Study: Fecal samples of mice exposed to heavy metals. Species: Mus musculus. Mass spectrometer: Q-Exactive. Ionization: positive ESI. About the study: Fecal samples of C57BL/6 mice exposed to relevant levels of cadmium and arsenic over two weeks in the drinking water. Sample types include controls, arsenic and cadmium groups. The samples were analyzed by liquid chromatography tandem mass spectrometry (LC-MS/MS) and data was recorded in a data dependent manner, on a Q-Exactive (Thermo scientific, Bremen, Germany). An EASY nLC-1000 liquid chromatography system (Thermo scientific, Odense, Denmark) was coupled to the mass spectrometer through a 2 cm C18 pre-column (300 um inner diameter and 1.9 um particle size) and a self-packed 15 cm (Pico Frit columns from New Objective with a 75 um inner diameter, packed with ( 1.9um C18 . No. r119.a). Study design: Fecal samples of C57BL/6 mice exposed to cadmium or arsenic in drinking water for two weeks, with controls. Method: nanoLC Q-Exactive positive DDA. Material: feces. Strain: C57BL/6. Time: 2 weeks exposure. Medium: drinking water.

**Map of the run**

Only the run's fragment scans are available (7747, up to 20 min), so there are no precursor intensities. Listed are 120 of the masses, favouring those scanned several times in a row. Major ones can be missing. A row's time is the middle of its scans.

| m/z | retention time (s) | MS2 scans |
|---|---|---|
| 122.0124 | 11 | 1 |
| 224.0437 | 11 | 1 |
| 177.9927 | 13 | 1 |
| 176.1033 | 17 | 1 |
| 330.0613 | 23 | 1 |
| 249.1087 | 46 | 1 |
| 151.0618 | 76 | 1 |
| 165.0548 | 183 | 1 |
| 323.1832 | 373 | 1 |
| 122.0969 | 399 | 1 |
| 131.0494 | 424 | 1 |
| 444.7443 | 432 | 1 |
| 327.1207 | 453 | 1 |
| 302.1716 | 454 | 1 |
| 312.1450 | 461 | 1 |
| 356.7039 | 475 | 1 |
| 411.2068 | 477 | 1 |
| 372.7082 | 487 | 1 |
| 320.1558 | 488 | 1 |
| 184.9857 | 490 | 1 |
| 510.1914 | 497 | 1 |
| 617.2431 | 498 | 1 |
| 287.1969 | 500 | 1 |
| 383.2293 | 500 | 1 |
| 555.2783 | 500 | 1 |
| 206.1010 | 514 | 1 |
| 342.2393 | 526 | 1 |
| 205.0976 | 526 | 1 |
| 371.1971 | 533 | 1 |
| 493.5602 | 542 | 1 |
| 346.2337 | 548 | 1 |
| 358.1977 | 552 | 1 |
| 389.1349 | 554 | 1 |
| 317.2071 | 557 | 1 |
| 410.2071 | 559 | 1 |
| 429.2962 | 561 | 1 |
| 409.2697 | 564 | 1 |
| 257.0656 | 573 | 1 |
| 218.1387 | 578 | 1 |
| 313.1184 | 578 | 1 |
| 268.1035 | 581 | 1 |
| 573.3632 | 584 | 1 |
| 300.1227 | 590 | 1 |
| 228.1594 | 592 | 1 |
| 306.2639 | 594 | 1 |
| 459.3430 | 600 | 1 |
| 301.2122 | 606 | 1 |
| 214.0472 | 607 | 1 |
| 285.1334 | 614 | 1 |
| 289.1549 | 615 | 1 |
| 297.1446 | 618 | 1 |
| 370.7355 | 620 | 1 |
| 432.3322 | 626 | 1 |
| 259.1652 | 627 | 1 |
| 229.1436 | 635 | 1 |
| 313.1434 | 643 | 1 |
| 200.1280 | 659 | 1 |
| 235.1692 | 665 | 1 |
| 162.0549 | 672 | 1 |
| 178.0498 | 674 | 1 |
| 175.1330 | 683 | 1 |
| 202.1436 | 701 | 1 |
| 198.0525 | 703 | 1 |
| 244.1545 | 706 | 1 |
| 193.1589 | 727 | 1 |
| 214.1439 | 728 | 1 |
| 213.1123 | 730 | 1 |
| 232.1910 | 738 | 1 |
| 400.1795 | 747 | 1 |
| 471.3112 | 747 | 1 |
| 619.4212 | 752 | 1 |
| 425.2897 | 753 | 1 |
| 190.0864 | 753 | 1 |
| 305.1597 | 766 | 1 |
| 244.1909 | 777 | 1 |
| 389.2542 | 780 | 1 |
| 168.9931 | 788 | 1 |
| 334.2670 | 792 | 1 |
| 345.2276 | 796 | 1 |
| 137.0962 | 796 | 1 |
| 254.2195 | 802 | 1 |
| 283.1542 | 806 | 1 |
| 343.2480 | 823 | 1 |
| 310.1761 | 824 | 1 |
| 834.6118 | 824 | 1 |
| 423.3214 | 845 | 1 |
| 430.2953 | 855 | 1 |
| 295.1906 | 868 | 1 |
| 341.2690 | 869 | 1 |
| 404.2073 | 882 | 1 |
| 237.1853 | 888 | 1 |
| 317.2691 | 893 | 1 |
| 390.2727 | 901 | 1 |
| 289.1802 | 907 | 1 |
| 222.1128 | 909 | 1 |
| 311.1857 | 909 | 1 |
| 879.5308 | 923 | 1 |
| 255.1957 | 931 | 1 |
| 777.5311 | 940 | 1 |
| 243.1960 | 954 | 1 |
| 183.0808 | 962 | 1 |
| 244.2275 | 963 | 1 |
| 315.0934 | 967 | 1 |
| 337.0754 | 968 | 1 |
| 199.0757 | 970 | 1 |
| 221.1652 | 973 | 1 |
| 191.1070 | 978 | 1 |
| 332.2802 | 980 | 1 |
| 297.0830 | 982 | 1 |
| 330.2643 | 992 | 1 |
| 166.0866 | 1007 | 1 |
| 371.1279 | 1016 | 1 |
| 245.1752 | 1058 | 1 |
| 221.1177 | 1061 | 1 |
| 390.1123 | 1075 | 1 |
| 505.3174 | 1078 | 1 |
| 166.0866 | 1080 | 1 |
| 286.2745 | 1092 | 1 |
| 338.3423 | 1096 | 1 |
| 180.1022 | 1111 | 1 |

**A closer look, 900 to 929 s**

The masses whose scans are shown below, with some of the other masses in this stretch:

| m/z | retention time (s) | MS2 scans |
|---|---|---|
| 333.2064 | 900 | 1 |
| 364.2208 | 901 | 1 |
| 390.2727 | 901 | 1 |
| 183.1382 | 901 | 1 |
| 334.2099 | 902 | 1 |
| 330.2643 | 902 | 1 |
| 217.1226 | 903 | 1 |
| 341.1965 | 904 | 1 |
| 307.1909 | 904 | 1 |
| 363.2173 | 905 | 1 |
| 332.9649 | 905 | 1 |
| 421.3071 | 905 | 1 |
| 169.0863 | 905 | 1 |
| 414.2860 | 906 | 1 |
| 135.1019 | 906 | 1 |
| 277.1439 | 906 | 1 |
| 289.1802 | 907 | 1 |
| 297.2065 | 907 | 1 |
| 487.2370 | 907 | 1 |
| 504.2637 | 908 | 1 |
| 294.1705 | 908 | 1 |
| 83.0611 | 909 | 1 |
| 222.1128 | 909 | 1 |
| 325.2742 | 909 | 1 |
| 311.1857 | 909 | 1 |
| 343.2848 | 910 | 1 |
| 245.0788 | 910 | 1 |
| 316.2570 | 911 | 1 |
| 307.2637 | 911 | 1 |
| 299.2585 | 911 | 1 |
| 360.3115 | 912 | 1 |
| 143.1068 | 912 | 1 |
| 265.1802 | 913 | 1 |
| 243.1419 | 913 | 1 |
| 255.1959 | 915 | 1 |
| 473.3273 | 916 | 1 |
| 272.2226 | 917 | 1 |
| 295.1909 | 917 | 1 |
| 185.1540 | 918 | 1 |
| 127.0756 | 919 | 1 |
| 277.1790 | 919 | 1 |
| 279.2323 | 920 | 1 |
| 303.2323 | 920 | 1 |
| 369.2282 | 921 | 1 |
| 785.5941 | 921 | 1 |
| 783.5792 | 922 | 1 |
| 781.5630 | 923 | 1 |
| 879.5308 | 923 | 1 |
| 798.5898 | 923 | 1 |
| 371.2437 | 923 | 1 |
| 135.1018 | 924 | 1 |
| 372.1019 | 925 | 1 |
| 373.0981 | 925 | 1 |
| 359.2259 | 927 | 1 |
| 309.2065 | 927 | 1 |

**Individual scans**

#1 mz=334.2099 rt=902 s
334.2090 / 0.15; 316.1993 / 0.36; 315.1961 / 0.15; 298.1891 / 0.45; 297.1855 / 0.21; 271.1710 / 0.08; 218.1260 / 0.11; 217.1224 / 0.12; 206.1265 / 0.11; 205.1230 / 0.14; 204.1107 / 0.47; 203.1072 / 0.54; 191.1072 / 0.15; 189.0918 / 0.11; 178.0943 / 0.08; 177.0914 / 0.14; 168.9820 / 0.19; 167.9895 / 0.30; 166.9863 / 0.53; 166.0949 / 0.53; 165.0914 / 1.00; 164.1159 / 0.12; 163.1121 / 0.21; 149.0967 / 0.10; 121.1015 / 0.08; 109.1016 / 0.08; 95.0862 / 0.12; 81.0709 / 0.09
The ion is C20H29O4+. The selected precursor is its M+1 isotope peak.

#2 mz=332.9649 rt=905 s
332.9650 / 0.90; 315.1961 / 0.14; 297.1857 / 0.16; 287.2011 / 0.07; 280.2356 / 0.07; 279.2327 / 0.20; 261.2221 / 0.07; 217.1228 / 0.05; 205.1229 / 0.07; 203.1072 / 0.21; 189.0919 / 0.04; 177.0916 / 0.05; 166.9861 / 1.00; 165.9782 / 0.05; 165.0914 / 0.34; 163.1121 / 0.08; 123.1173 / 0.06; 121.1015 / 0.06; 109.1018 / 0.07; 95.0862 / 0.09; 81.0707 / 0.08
Possibly a dimer of the ion at 166.9861. By mass alone: 123.1173 C9H15+, 121.1015 C9H13+, 109.1018 C8H13+, 95.0862 C7H11+, 81.0707 C6H9+. Formula: undetermined. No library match.

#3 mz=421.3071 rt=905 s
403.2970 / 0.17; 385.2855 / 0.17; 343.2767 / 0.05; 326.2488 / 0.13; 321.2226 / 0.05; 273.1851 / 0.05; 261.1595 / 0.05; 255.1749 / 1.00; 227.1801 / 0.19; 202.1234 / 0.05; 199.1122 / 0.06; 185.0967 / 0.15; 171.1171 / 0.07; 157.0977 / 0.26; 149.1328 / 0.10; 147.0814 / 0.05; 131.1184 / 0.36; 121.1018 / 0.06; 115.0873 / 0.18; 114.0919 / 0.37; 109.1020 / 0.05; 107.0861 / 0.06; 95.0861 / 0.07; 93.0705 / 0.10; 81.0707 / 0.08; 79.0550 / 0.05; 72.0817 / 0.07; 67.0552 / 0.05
Likely formula C24H40N2O4 ([M+H]+, ion C24H41N2O4+). This scan alone may not settle the call. Confidence 0.76.
Fragment ions: 67.0552: C5H7+ | 72.0817: C4H10N+ | 79.0550: C6H7+ | 81.0707: C6H9+ | 93.0705: C7H9+ | 95.0861: C7H11+ | 107.0861: C8H11+ | 109.1020: C8H13+ | 114.0919: C6H12NO+ | 115.0873: C5H11N2O+ | 121.1018: C9H13+ | 131.1184: C6H15N2O+ | 147.0814: C10H11O+ | 149.1328: C11H17+ | 157.0977: C7H13N2O2+ | 171.1171: C13H15+ | 185.0967: C13H13O+ | 199.1122: C14H15O+ | 202.1234: C13H16NO+ | 227.1801: C17H23+ (C7H18N2O4 lost) | 273.1851: C18H25O2+ (C6H16N2O2 lost) | 321.2226: C23H29O+ | 326.2488: C22H32NO+ | 343.2767: C22H35N2O+ (C2H6O3 lost) | 385.2855: C24H37N2O2+ (2 H2O lost) | 403.2970: C24H39N2O3+ (H2O lost)

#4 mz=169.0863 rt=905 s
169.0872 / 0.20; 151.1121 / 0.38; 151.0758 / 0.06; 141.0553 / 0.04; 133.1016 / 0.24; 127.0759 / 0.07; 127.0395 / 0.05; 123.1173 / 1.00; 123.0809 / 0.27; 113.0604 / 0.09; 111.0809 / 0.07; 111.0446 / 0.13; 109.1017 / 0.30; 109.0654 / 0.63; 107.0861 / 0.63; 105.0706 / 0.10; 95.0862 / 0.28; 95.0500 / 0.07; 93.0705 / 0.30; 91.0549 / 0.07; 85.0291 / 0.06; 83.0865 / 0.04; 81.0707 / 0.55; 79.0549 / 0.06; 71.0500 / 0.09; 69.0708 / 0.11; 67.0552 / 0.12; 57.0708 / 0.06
Likely formula C9H12O3 ([M+H]+, ion C9H13O3+). Confidence 0.78.
Fragment ions: 57.0708: C4H9+ (C5H4O3 lost) | 67.0552: C5H7+ (C4H6O3 lost) | 69.0708: C5H9+ (C4H4O3 lost) | 71.0500: C4H7O+ (C5H6O2 lost) | 79.0549: C6H7+ (C3H6O3 lost) | 81.0707: C6H9+ (C3H4O3 lost) | 83.0865: C6H11+ (C3H2O3 lost) | 85.0291: C4H5O2+ (C5H8O lost) | 91.0549: C7H7+ (C2H6O3 lost) | 93.0705: C7H9+ (C2H4O3 lost) | 95.0500: C6H7O+ (C3H6O2 lost) | 95.0862: C7H11+ (C2H2O3 lost) | 105.0706: C8H9+ (CH2O2 + H2O lost) | 107.0861: C8H11+ (CH2O3 lost) | 109.0654: C7H9O+ (C2H4O2 lost) | 111.0446: C6H7O2+ (C3H6O lost) | 111.0809: C7H11O+ (C2H2O2 lost) | 113.0604: C6H9O2+ (C3H4O lost) | 123.0809: C8H11O+ (CH2O2 lost) | 127.0395: C6H7O3+ (C3H6 lost) | 127.0759: C7H11O2+ (C2H2O lost) | 141.0553: C7H9O3+ (C2H4 lost) | 151.0758: C9H11O2+ (H2O lost) | 169.0872: C9H13O3+ precursor

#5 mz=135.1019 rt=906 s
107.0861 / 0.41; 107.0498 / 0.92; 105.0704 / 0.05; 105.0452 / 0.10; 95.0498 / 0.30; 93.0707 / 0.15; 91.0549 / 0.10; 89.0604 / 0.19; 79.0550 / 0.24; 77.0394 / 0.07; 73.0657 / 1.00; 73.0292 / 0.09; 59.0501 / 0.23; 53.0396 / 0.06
Likely 2-(2-Ethoxyethoxy)ethanol, CCOCCOCCO (C6H14O3, [M+H]+).

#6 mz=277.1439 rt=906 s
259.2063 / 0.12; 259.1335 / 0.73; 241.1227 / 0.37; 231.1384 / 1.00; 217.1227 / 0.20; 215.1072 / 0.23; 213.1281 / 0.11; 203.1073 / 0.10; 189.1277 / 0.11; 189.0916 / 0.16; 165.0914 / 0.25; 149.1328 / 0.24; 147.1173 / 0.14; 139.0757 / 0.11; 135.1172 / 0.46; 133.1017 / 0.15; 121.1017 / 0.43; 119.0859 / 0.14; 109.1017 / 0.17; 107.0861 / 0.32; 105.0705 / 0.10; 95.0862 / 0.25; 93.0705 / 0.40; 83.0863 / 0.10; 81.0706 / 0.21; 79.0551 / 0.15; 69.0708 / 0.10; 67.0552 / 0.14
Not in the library, but it fragments like 7alpha-Hydroxydehydrocostus lactone (C=C1CCC2(O)C(=C)C(=O)OC2C2C(=C)CCC12) offset by +30.0106 = +CH2O. Ion C16H21O4+, neutral C16H20O4. The formula is firmer than the structure.
Fragment ions: 67.0552: C5H7+ | 69.0708: C5H9+ | 79.0551: C6H7+ (C10H14O4 lost) | 81.0706: C6H9+ (C10H12O4 lost) | 93.0705: C7H9+ (C9H12O4 lost) | 95.0862: C7H11+ (C9H10O4 lost) | 105.0705: C8H9+ (C8H12O4 lost) | 107.0861: C8H11+ (C8H10O4 lost) | 109.1017: C8H13+ (C8H8O4 lost) | 119.0859: C9H11+ (C7H10O4 lost) | 121.1017: C9H13+ (C7H8O4 lost) | 133.1017: C10H13+ (C6H8O4 lost) | 135.1172: C10H15+ (C6H6O4 lost) | 139.0757: C8H11O2+ (C8H10O2 lost) | 147.1173: C11H15+ (C5H6O4 lost) | 149.1328: C11H17+ (C5H4O4 lost) | 165.0914: C10H13O2+ (C6H8O2 lost) | 189.0916: C12H13O2+ (C4H8O2 lost) | 189.1277: C13H17O+ (C3H4O3 lost) | 203.1073: C13H15O2+ (C3H6O2 lost) | 213.1281: C15H17O+ (CH2O2 + H2O lost) | 217.1227: C14H17O2+ (C2H4O2 lost) | 231.1384: C15H19O2+ (CH2O2 lost) | 241.1227: C16H17O2+ (2 H2O lost) | 259.1335: C16H19O3+ (H2O lost)

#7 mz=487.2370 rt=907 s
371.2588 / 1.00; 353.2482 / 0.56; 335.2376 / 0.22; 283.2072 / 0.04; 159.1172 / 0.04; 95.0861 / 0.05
Best ion formula, uncertain: C24H39O8S+.

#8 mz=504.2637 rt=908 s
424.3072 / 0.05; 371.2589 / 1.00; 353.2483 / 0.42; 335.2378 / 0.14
Best ion formula, uncertain: C24H42NO8S+.

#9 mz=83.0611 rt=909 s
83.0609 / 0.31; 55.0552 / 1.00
Likely formula C4H6N2 ([M+H]+, ion C4H7N2+).

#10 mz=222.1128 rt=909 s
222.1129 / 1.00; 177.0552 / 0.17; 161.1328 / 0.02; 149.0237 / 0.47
The ion is C12H16NO3+. Confidence 0.99.
Fragment ions: 149.0237: C8H5O3+ (C4H11N lost) | 177.0552: C10H9O3+ (C2H7N lost) | 222.1129: C12H16NO3+ precursor

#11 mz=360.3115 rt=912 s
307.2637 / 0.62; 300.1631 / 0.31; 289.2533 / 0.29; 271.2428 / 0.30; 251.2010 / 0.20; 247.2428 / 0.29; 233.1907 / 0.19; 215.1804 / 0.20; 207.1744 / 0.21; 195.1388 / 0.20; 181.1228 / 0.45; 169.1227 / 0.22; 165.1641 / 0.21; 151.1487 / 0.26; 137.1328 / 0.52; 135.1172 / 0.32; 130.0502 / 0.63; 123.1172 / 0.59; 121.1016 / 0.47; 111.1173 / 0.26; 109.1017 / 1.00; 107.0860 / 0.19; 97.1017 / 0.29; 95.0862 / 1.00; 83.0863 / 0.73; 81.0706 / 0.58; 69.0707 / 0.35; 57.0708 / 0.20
The ion is C20H42NO4+. Confidence 0.93.
Fragment ions: 57.0708: C4H9+ | 69.0707: C5H9+ | 81.0706: C6H9+ | 83.0863: C6H11+ | 95.0862: C7H11+ | 97.1017: C7H13+ | 107.0860: C8H11+ | 109.1017: C8H13+ | 111.1173: C8H15+ | 121.1016: C9H13+ | 123.1172: C9H15+ | 135.1172: C10H15+ | 137.1328: C10H17+ | 151.1487: C11H19+ | 165.1641: C12H21+ | 169.1227: C10H17O2+ | 181.1228: C11H17O2+ | 195.1388: C12H19O2+ | 247.2428: C18H31+ | 271.2428: C20H31+ | 289.2533: C20H33O+ | 307.2637: C20H35O2+ (2 H2O + NH3 lost)

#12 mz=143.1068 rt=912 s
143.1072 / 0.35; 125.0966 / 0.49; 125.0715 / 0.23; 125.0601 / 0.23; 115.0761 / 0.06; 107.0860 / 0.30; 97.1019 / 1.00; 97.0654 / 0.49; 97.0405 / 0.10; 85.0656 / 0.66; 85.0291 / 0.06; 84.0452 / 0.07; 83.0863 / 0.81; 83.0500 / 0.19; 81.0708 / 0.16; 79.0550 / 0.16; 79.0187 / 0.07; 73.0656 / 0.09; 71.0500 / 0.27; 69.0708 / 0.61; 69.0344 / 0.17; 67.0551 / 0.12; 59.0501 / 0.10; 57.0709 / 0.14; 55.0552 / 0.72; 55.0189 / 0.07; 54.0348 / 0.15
Likely formula C8H14O2 ([M+H]+, ion C8H15O2+). Confidence 0.83.
Fragment ions: 55.0189: C3H3O+ (C5H12O lost) | 55.0552: C4H7+ (C4H8O2 lost) | 57.0709: C4H9+ (C4H6O2 lost) | 59.0501: C3H7O+ (C5H8O lost) | 67.0551: C5H7+ (C3H8O2 lost) | 69.0344: C4H5O+ (C4H10O lost) | 69.0708: C5H9+ (C3H6O2 lost) | 71.0500: C4H7O+ (C4H8O lost) | 73.0656: C4H9O+ (C4H6O lost) | 79.0550: C6H7+ | 81.0708: C6H9+ (C2H6O2 lost) | 83.0500: C5H7O+ (C3H8O lost) | 83.0863: C6H11+ (C2H4O2 lost) | 85.0291: C4H5O2+ (C4H10 lost) | 85.0656: C5H9O+ (C3H6O lost) | 97.0654: C6H9O+ (C2H6O lost) | 97.1019: C7H13+ (CH2O2 lost) | 107.0860: C8H11+ (2 H2O lost) | 115.0761: C6H11O2+ (C2H4 lost) | 125.0966: C8H13O+ (H2O lost) | 143.1072: C8H15O2+ precursor

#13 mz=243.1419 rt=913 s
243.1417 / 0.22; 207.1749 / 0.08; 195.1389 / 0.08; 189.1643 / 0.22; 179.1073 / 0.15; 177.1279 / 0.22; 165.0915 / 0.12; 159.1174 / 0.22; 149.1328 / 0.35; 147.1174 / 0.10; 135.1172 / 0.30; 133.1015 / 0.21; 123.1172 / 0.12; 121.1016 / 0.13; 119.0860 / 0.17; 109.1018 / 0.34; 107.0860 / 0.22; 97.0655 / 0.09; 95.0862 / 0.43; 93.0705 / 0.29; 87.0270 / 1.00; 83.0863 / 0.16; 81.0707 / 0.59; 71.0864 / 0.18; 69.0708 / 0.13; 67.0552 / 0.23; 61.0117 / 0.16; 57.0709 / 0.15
Level 4: C13H23O2S+.
Fragment ions: 57.0709: C4H9+ (C9H14O2S lost) | 61.0117: C2H5S+ (C11H18O2 lost) | 67.0552: C5H7+ (C8H16O2S lost) | 69.0708: C5H9+ (C8H14O2S lost) | 71.0864: C5H11+ (C8H12O2S lost) | 81.0707: C6H9+ (C7H14O2S lost) | 83.0863: C6H11+ (C7H12O2S lost) | 87.0270: C4H7S+ (C9H16O2 lost) | 93.0705: C7H9+ (C6H14O2S lost) | 95.0862: C7H11+ (C6H12O2S lost) | 97.0655: C6H9O+ (C7H14OS lost) | 107.0860: C8H11+ (C5H12O2S lost) | 109.1018: C8H13+ (C5H10O2S lost) | 119.0860: C9H11+ | 121.1016: C9H13+ (C4H10O2S lost) | 123.1172: C9H15+ (C4H8O2S lost) | 133.1015: C10H13+ | 135.1172: C10H15+ (C3H8O2S lost) | 147.1174: C11H15+ | 149.1328: C11H17+ (C2H6O2S lost) | 159.1174: C12H15+ | 165.0915: C10H13O2+ | 177.1279: C12H17O+ | 179.1073: C11H15O2+ | 195.1389: C12H19O2+ (CH4S lost) | 243.1417: C13H23O2S+ precursor

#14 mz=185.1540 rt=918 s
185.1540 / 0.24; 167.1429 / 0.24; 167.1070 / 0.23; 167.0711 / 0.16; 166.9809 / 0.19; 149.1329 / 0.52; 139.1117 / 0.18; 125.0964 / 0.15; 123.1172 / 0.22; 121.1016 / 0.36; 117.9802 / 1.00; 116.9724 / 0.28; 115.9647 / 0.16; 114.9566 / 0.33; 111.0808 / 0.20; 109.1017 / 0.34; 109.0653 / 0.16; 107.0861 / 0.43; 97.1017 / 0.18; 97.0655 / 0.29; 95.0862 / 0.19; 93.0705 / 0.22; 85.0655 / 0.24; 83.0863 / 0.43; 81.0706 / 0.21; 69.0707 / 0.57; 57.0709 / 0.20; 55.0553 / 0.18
Likely formula C11H20O2 ([M+H]+, ion C11H21O2+). Confidence 0.95.
Fragment ions: 55.0553: C4H7+ (C7H14O2 lost) | 57.0709: C4H9+ (C7H12O2 lost) | 69.0707: C5H9+ (C6H12O2 lost) | 81.0706: C6H9+ (C5H12O2 lost) | 83.0863: C6H11+ (C5H10O2 lost) | 85.0655: C5H9O+ (C6H12O lost) | 93.0705: C7H9+ | 95.0862: C7H11+ (C4H10O2 lost) | 97.0655: C6H9O+ (C5H12O lost) | 97.1017: C7H13+ (C4H8O2 lost) | 107.0861: C8H11+ | 109.1017: C8H13+ (C3H8O2 lost) | 111.0808: C7H11O+ (C4H10O lost) | 121.1016: C9H13+ | 123.1172: C9H15+ (C2H6O2 lost) | 125.0964: C8H13O+ (C3H8O lost) | 139.1117: C9H15O+ (C2H6O lost) | 149.1329: C11H17+ (2 H2O lost) | 167.1429: C11H19O+ (H2O lost) | 185.1540: C11H21O2+ precursor

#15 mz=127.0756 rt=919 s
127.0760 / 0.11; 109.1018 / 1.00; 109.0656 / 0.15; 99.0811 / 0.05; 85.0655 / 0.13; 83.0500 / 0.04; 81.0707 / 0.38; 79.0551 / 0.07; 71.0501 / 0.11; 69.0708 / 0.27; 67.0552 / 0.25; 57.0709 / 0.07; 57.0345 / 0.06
Likely formula C7H10O2 ([M+H]+, ion C7H11O2+). Confidence 0.88.
Fragment ions: 57.0345: C3H5O+ (C4H6O lost) | 57.0709: C4H9+ (C3H2O2 lost) | 67.0552: C5H7+ (C2H4O2 lost) | 69.0708: C5H9+ (C2H2O2 lost) | 71.0501: C4H7O+ (C3H4O lost) | 79.0551: C6H7+ (CH4O2 lost) | 81.0707: C6H9+ (CH2O2 lost) | 83.0500: C5H7O+ (C2H4O lost) | 85.0655: C5H9O+ (C2H2O lost) | 99.0811: C6H11O+ (CO lost) | 109.0656: C7H9O+ (H2O lost) | 127.0760: C7H11O2+ precursor

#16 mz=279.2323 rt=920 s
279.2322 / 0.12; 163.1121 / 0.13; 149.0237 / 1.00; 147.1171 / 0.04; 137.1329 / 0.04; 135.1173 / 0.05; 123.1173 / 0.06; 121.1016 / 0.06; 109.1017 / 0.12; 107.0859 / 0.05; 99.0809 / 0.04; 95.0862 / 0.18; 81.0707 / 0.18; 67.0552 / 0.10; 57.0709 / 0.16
Best ion formula, uncertain: C18H31O2+. Some main peaks are unassigned, so the spectrum may be mixed.

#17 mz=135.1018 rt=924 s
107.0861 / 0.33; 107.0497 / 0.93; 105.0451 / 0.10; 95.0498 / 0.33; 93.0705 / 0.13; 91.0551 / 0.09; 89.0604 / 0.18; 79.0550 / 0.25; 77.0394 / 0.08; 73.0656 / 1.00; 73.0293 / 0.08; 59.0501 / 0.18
Likely 2-(2-Ethoxyethoxy)ethanol, CCOCCOCCO (C6H14O3, [M+H]+).

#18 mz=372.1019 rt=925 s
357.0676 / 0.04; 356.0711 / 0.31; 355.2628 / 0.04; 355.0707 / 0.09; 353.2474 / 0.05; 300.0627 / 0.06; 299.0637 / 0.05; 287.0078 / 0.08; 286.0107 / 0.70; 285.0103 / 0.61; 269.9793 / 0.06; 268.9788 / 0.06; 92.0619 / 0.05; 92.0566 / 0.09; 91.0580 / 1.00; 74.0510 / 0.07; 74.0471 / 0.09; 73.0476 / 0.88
Reads as metal adduct ion. This scan alone may not settle the call. Confidence 0.91.

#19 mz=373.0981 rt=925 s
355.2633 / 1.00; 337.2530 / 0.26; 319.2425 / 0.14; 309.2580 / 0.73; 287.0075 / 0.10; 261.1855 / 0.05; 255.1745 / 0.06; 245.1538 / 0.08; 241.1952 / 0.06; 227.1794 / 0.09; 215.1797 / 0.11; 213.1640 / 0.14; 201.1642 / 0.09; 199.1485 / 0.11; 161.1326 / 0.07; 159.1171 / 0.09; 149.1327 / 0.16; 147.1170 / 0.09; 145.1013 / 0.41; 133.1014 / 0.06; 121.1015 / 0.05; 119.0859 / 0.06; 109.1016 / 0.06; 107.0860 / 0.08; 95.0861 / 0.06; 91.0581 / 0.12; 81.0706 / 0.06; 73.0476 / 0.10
By mass alone: 161.1326 C12H17+, 159.1171 C12H15+, 149.1327 C11H17+, 147.1170 C11H15+, 145.1013 C11H13+, 133.1014 C10H13+, 121.1015 C9H13+, 119.0859 C9H11+, 109.1016 C8H13+, 107.0860 C8H11+, 95.0861 C7H11+, 81.0706 C6H9+. Formula: undetermined. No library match.

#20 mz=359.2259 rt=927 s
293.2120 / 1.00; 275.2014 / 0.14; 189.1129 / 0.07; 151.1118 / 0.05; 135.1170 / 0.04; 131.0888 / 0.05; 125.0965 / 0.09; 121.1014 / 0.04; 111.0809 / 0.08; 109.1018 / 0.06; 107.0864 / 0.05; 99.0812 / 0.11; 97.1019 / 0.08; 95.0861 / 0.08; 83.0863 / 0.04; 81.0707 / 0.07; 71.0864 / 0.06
Tentative formulas, best first: C19H35O4S+ 0.56. If right, neutral C19H34O4S, [M+H]+. Assuming C19H35O4S+: peaks explained: 293.2120 C18H29O3+, 275.2014 C18H27O2+, 189.1129 C9H17O4+, 151.1118 C10H15O+, 135.1170 C10H15+, 131.0888 C7H15S+, 125.0965 C8H13O+, 121.1014 C9H13+, 111.0809 C7H11O+, 109.1018 C8H13+, 107.0864 C8H11+, 99.0812 C6H11O+, 97.1019 C7H13+, 95.0861 C7H11+, 83.0863 C6H11+, 81.0707 C6H9+, 71.0864 C5H11+. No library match.

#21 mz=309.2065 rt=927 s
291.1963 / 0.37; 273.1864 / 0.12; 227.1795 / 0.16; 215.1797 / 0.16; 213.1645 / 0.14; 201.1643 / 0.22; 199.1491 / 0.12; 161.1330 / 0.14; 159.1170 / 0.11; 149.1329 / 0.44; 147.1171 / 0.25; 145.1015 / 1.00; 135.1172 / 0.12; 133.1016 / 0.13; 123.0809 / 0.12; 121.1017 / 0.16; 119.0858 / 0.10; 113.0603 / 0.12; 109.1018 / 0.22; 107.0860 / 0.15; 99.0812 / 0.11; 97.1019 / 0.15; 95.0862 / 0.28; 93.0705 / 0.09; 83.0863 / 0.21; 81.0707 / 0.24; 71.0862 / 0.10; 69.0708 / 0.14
The ion is C18H29O4+. This scan alone may not settle the call. Confidence 0.97.
Fragment ions: 69.0708: C5H9+ | 71.0862: C5H11+ | 81.0707: C6H9+ | 83.0863: C6H11+ | 93.0705: C7H9+ | 95.0862: C7H11+ | 97.1019: C7H13+ | 99.0812: C6H11O+ | 107.0860: C8H11+ | 109.1018: C8H13+ | 113.0603: C6H9O2+ (C12H20O2 lost) | 119.0858: C9H11+ (C9H18O4 lost) | 121.1017: C9H13+ (C9H16O4 lost) | 123.0809: C8H11O+ (C10H18O3 lost) | 133.1016: C10H13+ (C8H16O4 lost) | 135.1172: C10H15+ (C8H14O4 lost) | 145.1015: C11H13+ (C7H16O4 lost) | 147.1171: C11H15+ (C7H14O4 lost) | 149.1329: C11H17+ (C7H12O4 lost) | 159.1170: C12H15+ (C6H14O4 lost) | 161.1330: C12H17+ (C6H12O4 lost) | 199.1491: C15H19+ | 201.1643: C15H21+ (C3H8O4 lost) | 213.1645: C16H21+ | 215.1797: C16H23+ (C2H6O4 lost) | 227.1795: C17H23+ | 273.1864: C18H25O2+ (2 H2O lost) | 291.1963: C18H27O3+ (H2O lost)

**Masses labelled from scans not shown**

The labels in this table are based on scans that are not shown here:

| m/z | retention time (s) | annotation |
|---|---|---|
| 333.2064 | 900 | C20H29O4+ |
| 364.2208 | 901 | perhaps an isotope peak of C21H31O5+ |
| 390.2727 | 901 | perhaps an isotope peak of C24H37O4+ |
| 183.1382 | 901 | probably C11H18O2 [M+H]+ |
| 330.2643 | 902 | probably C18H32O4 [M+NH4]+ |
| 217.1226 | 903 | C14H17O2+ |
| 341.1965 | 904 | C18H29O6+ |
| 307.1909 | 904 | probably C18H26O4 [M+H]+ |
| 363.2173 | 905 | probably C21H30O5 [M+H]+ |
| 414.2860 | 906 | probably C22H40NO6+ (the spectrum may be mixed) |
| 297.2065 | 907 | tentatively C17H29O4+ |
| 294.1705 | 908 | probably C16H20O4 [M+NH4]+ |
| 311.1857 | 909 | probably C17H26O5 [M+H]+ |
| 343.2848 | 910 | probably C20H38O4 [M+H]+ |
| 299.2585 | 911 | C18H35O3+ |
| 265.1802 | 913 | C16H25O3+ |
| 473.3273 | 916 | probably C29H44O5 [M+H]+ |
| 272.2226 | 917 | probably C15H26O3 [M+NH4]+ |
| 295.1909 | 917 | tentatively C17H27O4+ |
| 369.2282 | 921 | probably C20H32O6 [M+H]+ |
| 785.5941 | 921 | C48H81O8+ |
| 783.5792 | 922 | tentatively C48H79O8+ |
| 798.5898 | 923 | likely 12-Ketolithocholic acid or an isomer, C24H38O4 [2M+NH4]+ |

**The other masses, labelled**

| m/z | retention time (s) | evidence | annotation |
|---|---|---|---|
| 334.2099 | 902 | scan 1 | perhaps an isotope peak of C20H29O4+ |
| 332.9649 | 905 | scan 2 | unknown |
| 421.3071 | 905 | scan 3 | probably C24H40N2O4 [M+H]+ |
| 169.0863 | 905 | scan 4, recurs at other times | probably C9H12O3 [M+H]+ (perhaps background, or a peak's tail) |
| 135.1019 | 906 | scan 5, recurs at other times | likely 2-(2-Ethoxyethoxy)ethanol, C6H14O3 [M+H]+, usually a lab contaminant (perhaps background, or a peak's tail) |
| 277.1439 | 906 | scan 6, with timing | probably [M+H]+ of the molecule that gives 294.1705 (C16H20O4) |
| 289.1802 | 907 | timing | probably [M+H-H2O]+ of the molecule that gives 307.1909 (C18H26O4) |
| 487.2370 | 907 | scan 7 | tentatively C24H39O8S+ |
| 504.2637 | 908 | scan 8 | tentatively C24H42NO8S+ |
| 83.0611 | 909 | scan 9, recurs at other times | probably C4H6N2 [M+H]+ (perhaps background, or a peak's tail) |
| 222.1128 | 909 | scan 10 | C12H16NO3+ |
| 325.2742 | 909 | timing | probably [M+H-H2O]+ of the molecule that gives 343.2848 (C20H38O4) |
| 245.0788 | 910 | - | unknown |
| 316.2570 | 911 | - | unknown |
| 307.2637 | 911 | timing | probably [M+H-2H2O]+ of the molecule that gives 343.2848 (C20H38O4) |
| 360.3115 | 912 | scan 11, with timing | probably [M+NH4]+ of the molecule that gives 343.2848 (C20H38O4) |
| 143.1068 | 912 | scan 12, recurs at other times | probably C8H14O2 [M+H]+ (perhaps background, or a peak's tail) |
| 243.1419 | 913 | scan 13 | C13H23O2S+ |
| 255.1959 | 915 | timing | probably [M+H]+ of the molecule that gives 272.2226 (C15H26O3) |
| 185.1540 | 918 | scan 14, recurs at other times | probably C11H20O2 [M+H]+ (perhaps background, or a peak's tail) |
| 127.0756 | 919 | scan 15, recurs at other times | probably C7H10O2 [M+H]+ (perhaps background, or a peak's tail) |
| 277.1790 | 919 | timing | probably [M+Na]+ of the molecule that gives 272.2226 (C15H26O3) |
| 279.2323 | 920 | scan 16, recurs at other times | tentatively C18H31O2+ (the spectrum may be mixed) (perhaps background, or a peak's tail) |
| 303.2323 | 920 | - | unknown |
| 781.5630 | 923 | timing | probably [2M+H]+ of the molecule that gives 798.5898 (likely 12-Ketolithocholic acid or an isomer) |
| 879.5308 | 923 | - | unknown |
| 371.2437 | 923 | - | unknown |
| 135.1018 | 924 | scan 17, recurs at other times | likely 2-(2-Ethoxyethoxy)ethanol, C6H14O3 [M+H]+, usually a lab contaminant (perhaps background, or a peak's tail) |
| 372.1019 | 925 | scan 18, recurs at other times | probably a metal adduct ion (perhaps background, or a peak's tail) |
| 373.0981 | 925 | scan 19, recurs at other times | unknown (perhaps background, or a peak's tail) |
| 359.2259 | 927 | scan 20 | unknown |
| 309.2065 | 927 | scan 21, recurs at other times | probably C18H29O4+ (perhaps background, or a peak's tail) |

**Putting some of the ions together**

- At 904 s, 2 masses probably come from one molecule, C18H26O4: 307.1909 [M+H]+ and 289.1802 [M+H-H2O]+.
- At 908 s, 2 masses probably come from one molecule, C16H20O4: 294.1705 [M+NH4]+ and 277.1439 [M+H]+.
- At 910 s, 4 masses probably come from one molecule, C20H38O4: 343.2848 [M+H]+, 360.3115 [M+NH4]+, 325.2742 [M+H-H2O]+ and 307.2637 [M+H-2H2O]+.
- At 917 s, 3 masses probably come from one molecule, C15H26O3: 272.2226 [M+NH4]+, 255.1959 [M+H]+ and 277.1790 [M+Na]+.
- At 923 s, 2 masses probably come from one molecule, likely 12-Ketolithocholic acid or an isomer (C24H38O4): 798.5898 [2M+NH4]+ and 781.5630 [2M+H]+.